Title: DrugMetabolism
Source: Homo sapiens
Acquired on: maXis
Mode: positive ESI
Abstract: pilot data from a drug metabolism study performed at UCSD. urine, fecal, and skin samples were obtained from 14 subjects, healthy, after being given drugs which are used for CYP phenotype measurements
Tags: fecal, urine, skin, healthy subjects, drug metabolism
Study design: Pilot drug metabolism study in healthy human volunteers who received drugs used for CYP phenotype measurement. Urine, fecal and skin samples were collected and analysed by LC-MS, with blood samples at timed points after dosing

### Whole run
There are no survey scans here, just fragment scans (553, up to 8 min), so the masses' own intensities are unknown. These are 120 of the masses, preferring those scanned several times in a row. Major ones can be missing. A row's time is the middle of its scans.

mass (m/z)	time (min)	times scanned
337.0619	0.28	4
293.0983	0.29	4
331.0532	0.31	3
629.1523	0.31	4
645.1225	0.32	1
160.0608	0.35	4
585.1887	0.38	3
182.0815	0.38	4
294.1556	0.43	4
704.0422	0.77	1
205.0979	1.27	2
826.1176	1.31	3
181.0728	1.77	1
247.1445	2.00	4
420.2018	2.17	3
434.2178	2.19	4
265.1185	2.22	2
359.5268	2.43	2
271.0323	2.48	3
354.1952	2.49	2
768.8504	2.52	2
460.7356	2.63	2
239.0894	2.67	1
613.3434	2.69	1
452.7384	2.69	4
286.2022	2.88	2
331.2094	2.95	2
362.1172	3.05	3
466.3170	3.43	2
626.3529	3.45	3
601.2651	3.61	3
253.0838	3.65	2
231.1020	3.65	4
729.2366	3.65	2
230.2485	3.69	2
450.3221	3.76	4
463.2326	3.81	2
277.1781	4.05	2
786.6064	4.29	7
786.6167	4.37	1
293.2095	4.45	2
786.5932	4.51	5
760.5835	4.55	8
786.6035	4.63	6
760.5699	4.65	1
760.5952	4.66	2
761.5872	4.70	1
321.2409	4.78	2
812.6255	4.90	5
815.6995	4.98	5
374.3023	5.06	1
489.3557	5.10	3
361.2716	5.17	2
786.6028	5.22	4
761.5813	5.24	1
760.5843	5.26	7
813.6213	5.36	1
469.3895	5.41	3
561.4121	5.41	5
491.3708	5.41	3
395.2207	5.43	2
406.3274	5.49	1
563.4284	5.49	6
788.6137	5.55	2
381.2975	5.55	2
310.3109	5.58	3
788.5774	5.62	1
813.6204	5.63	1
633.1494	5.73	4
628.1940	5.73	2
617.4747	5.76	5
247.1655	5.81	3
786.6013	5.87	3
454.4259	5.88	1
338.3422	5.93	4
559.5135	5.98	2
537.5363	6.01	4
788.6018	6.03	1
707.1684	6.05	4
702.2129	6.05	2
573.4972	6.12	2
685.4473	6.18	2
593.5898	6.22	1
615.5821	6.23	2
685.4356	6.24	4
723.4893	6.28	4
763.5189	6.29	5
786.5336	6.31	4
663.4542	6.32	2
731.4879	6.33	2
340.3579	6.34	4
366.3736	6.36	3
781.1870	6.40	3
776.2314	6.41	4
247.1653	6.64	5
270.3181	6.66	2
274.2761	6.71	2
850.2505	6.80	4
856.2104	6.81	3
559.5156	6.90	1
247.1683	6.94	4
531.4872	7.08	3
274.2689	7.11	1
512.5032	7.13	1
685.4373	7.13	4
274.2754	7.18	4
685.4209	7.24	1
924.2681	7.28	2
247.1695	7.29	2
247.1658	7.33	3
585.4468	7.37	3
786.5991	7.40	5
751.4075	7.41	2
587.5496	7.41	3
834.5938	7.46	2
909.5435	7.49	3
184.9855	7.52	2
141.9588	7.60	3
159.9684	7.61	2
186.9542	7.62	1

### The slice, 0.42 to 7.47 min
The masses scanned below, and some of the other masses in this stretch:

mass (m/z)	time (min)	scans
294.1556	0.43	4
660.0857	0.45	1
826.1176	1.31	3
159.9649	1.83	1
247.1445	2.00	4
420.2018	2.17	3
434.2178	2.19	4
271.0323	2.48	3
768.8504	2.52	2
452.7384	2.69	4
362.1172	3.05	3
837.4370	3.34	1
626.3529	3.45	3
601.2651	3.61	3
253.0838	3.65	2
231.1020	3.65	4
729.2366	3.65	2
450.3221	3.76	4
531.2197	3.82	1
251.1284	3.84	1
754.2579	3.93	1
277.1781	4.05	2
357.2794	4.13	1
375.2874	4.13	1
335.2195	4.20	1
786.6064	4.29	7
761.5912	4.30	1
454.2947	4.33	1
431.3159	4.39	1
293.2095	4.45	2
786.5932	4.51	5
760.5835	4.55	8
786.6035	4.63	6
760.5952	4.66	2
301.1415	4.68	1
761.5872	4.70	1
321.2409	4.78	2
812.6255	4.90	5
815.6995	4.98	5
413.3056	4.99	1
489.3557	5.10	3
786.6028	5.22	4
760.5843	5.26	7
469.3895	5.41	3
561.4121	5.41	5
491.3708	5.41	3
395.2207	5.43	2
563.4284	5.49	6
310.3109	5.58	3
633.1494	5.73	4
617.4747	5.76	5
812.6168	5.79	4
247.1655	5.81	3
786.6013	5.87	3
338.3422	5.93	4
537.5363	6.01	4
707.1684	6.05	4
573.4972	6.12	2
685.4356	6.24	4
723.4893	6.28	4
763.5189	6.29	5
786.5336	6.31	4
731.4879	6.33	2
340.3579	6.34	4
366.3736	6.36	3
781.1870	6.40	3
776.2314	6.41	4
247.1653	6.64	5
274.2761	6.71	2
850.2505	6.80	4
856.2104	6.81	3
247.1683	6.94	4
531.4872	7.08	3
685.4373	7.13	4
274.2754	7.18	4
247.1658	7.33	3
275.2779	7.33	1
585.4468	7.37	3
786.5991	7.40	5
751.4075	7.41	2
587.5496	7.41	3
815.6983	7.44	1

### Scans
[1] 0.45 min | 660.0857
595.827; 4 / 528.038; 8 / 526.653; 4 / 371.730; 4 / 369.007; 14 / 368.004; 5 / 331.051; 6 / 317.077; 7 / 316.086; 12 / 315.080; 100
Ranked ion formulas (unconfirmed): C28H22NO18+ 0.09. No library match.

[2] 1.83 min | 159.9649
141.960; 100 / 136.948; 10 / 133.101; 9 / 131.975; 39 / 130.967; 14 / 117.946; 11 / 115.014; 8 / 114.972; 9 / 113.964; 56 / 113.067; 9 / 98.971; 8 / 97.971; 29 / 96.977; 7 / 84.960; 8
Reads as inorganic or metal-containing ion. Confidence 0.80.

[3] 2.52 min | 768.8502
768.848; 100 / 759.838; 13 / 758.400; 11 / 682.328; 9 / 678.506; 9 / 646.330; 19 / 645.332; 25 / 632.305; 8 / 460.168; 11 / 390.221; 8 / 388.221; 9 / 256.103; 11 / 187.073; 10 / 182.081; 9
No formula scored well. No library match.

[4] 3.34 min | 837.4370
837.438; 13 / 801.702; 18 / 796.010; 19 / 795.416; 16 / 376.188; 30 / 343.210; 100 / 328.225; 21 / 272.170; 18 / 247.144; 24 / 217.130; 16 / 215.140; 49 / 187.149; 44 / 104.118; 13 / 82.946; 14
Small ions: 104.118 C4H14N3+. No formula scored well. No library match.

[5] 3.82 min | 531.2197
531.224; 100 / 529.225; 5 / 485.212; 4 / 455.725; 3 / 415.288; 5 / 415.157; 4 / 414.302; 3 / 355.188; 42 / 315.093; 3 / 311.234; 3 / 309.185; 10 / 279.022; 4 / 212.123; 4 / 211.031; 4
Best ion formula, uncertain: C26H36NaO10+. A better scan would help confirm this. Confidence 0.88.
Peak formulas, by exact mass:
  309.185: C21H25O2+
  355.188: C20H28NaO4+ loss of C6H8O6
  485.212: C25H34NaO8+ loss of CH2O2
  531.224: C26H36NaO10+ (precursor)

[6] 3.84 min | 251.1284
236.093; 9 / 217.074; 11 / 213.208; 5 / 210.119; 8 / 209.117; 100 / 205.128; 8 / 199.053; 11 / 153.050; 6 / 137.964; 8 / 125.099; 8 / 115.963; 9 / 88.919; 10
Ion C14H19O4+, likely [M+H]+ of C14H18O4; structure open. A better scan would help confirm this. Confidence 0.90.
Peak formulas, by exact mass:
  209.117: C12H17O3+ loss of C2H2O

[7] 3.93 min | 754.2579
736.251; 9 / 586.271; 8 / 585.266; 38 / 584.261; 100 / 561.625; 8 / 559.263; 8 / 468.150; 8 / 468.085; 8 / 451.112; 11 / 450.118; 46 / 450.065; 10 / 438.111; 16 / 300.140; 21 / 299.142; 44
Ranked ion formulas (unconfirmed): C40H40N3O12+ 0.20. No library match.

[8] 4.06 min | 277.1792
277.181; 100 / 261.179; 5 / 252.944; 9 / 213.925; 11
The ion is C17H25O3+. A better scan would help confirm this.

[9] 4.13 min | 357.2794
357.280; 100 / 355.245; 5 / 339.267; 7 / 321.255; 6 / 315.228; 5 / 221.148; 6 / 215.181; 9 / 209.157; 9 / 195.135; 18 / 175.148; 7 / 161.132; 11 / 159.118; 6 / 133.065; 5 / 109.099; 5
Best ion formula, uncertain: C24H37O2+. May be an in-source fragment.

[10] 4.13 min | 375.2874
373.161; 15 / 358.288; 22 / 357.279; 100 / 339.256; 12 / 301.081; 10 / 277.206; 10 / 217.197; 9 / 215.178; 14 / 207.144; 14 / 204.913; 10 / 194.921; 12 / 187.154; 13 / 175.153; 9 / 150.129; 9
Best ion formula, uncertain: C24H39O3+. May be an in-source fragment. Confidence 0.84.
Peak formulas, by exact mass:
  215.178: C16H23+ loss of C8H16O3
  357.279: C24H37O2+ loss of H2O

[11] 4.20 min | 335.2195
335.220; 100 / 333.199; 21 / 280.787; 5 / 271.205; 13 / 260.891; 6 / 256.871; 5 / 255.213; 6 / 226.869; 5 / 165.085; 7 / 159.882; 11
The ion is C18H32NaO4+. A better scan would help confirm this.

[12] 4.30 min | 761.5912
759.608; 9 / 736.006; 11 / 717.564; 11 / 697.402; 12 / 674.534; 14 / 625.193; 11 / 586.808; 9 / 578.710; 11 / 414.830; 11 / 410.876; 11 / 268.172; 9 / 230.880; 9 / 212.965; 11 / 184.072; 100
Best ion formula, uncertain: C42H83NO8P+. What was isolated is the M+1 isotope of that ion. Confidence 0.51.

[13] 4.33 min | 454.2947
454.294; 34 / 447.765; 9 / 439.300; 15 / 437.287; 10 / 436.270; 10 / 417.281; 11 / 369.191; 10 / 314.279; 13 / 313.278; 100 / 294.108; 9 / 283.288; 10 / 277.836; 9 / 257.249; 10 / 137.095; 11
Best ion formula, uncertain: C21H45NO7P+. Some main peaks are unassigned, so the spectrum may be mixed.

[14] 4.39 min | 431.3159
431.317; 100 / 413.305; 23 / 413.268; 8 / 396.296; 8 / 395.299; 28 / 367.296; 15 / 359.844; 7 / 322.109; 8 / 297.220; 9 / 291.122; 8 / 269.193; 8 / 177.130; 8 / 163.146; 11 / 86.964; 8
Best ion formula, uncertain: C27H43O4+.

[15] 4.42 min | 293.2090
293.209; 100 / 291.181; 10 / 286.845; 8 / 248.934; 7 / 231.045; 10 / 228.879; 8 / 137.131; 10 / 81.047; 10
Best ion formula, uncertain: C18H29O3+. A better scan would help confirm this.

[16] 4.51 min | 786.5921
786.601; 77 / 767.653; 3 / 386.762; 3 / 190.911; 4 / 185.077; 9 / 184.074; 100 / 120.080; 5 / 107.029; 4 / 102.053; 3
Best ion formula, uncertain: C44H85NO8P+. Confidence 0.86.
Peak formulas, by exact mass:
  120.080: C8H10N+
  786.601: C44H85NO8P+ (precursor)

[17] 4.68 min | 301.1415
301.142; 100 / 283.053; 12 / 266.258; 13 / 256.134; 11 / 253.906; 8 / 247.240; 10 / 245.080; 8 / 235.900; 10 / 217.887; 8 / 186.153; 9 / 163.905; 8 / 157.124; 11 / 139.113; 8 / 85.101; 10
Best ion formula, uncertain: C16H22NaO4+. A better scan would help confirm this.

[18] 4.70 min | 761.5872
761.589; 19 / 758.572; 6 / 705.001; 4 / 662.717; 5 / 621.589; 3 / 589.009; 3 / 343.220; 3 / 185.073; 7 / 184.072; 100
Probably PC 34:1, C42H82NO8P, as [M+H]+. What was isolated is the M+1 isotope of that ion. Confidence 0.80.

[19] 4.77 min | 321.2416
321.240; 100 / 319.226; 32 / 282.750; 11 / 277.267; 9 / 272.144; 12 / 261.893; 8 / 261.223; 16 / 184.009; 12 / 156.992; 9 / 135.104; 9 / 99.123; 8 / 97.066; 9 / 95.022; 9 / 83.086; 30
The ion is C20H33O3+. A better scan would help confirm this.

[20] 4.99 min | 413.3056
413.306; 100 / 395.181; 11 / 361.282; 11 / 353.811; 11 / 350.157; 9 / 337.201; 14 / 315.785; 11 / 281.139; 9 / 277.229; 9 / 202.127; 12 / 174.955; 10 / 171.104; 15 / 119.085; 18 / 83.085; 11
Best ion formula, uncertain: C27H41O3+.

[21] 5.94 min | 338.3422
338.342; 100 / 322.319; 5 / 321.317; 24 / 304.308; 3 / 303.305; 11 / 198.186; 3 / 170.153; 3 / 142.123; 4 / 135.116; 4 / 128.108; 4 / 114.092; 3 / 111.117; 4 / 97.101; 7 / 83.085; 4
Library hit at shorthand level: FA 22:1 amide | C22H43NO | [M+H]+. Double-bond position and branching are not determined.
Peak formulas, by exact mass:
  83.085: C6H11+
  97.101: C7H13+
  111.117: C8H15+
  114.092: C6H12NO+
  128.108: C7H14NO+
  135.116: C10H15+
  142.123: C8H16NO+ loss of C14H28
  170.153: C10H20NO+ loss of C12H24
  198.186: C12H24NO+ loss of C10H20
  303.305: C22H39+ loss of H2O + NH3
  321.317: C22H41O+ loss of NH3
  338.342: C22H44NO+ (precursor)

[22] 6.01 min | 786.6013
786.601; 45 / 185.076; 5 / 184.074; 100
The ion is C44H85NO8P+. Confidence 0.99.

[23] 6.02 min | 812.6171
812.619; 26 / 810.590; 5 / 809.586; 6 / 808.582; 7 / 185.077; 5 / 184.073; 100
Fragments are those of a phosphatidylcholine. Mass fits PC 38:3, C46H86NO8P, as [M+H]+.

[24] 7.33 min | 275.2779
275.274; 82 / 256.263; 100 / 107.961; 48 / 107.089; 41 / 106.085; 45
Best ion formula, uncertain: C16H36NO2+. What was isolated is the M+1 isotope of that ion. Confidence 0.59.

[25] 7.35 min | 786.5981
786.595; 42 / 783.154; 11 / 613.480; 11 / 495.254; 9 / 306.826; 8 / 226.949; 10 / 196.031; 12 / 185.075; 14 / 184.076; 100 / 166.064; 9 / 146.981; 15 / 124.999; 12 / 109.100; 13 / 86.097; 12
The ion is C44H85NO8P+. Confidence 0.92. Likely class: Glycerophospholipids.
Peak formulas, by exact mass:
  86.097: C5H12N+
  109.100: C8H13+
  124.999: C2H6O4P+
  166.064: C12H8N+
  184.076: C12H10NO+
  613.480: C32H70O8P+ loss of C12H15N
  786.595: C44H85NO8P+ (precursor)

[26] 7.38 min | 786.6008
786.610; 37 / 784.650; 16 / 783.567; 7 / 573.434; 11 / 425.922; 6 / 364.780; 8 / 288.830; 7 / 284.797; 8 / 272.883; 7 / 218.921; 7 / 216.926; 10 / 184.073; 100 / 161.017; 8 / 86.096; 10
Level 3: PC 36:2 | C44H84NO8P | [M+H]+. Only the total of carbons and double bonds is known.
Peak formulas, by exact mass:
  86.096: C5H12N+
  184.073: C5H15NO4P+

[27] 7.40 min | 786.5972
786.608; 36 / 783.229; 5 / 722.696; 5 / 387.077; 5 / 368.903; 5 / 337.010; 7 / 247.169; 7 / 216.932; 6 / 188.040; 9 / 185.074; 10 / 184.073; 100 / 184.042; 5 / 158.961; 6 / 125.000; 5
phosphatidylcholine; PC 36:2; C44H84NO8P; [M+H]+.
Peak formulas, by exact mass:
  125.000: C2H6O4P+
  247.169: C16H23O2+

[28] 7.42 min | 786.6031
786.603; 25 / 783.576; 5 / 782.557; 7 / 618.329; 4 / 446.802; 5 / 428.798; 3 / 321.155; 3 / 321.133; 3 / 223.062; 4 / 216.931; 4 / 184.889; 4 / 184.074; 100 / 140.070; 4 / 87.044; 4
PC 36:2, C44H84NO8P, [M+H]+; phosphatidylcholine by its class-specific fragments.

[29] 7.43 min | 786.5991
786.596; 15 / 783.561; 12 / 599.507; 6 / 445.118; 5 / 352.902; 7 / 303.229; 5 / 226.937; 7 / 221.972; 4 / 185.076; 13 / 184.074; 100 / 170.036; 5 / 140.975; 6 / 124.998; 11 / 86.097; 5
The ion is C44H85NO8P+. Confidence 0.97. Likely class: Glycerophospholipids.
Peak formulas, by exact mass:
  86.097: C5H12N+
  124.998: C2H6O4P+
  303.229: C20H31O2+
  786.596: C44H85NO8P+ (precursor)

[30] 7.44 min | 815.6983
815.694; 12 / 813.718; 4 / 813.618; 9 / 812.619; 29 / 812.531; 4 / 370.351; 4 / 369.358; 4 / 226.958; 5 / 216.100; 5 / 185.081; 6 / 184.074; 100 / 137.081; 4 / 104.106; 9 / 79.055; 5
SM 42:1;O2, C47H95N2O6P, [M+H]+; sphingomyelin by its class-specific fragments. Only the total of carbons and double bonds is known.
Peak formulas, by exact mass:
  79.055: C6H7+
  104.106: C5H14NO+
  815.694: C47H96N2O6P+ (precursor)

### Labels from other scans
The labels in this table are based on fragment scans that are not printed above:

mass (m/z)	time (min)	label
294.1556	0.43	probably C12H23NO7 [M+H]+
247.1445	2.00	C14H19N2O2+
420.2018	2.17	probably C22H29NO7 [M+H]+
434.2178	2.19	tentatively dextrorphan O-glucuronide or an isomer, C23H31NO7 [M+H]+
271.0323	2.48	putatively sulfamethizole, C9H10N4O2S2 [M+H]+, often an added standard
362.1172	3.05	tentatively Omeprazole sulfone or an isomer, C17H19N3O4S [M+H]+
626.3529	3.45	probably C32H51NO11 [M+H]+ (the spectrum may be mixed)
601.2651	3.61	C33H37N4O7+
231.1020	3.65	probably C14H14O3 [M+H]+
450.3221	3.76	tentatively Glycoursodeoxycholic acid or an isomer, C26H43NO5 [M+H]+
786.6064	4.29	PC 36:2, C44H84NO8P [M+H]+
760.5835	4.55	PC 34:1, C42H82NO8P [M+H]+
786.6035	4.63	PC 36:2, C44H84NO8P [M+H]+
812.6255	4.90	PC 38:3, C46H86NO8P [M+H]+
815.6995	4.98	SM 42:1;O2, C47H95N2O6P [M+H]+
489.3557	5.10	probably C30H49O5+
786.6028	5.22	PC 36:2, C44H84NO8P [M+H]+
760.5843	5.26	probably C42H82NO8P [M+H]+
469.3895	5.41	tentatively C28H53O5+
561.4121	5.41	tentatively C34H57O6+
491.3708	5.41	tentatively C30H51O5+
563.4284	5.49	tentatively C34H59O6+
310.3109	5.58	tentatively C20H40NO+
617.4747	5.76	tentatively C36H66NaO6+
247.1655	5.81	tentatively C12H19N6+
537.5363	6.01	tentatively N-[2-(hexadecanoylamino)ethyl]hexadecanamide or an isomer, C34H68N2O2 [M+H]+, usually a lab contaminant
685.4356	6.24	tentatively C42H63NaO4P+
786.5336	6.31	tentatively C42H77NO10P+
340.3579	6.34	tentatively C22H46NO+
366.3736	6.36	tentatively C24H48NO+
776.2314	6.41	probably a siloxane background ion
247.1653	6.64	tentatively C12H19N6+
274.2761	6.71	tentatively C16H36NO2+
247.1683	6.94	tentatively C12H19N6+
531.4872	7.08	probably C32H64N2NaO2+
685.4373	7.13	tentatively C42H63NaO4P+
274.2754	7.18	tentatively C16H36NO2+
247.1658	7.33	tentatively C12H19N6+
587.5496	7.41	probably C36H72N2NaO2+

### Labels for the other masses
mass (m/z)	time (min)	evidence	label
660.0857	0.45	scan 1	unlabelled
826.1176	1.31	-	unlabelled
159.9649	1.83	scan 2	probably an inorganic or metal-containing ion
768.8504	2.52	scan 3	unlabelled
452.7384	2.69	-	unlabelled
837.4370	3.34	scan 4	unlabelled
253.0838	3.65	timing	probably [M+Na]+ of the molecule that gives 231.1020 (C14H14O3)
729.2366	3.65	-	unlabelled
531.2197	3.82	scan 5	tentatively C26H36NaO10+
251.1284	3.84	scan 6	probably C14H18O4 [M+H]+
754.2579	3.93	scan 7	unlabelled
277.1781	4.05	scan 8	probably C17H25O3+
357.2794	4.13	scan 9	tentatively C24H37O2+
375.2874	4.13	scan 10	tentatively C24H39O3+
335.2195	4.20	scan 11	probably C18H32NaO4+
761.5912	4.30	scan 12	perhaps an isotope peak of C42H83NO8P+
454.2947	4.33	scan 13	tentatively C21H45NO7P+ (the spectrum may be mixed)
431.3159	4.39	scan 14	tentatively C27H43O4+
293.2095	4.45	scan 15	tentatively C18H29O3+
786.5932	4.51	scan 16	tentatively C44H85NO8P+
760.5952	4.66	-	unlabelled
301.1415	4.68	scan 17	tentatively C16H22NaO4+
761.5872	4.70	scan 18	perhaps an isotope peak of C42H83NO8P+
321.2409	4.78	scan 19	probably C20H33O3+
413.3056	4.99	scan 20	tentatively C27H41O3+
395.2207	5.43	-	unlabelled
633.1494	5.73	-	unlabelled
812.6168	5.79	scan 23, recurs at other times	PC 38:3, C46H86NO8P [M+H]+ (perhaps background, or a peak's tail)
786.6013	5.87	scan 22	C44H85NO8P+
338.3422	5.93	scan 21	putatively FA 22:1 amide, C22H43NO [M+H]+, usually a lab contaminant
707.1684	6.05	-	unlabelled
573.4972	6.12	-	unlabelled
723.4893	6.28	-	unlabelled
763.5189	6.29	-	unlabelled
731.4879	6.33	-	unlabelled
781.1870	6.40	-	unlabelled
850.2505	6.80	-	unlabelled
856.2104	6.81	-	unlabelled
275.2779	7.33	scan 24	perhaps an isotope peak of C16H36NO2+
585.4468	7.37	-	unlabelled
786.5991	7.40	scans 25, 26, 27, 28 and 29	PC 36:2, C44H84NO8P [M+H]+
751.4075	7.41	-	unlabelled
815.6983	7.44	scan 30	SM 42:1;O2, C47H95N2O6P [M+H]+

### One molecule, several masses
- At 3.65 min, 2 masses probably come from one molecule, C14H14O3: 231.1020 [M+H]+ and 253.0838 [M+Na]+.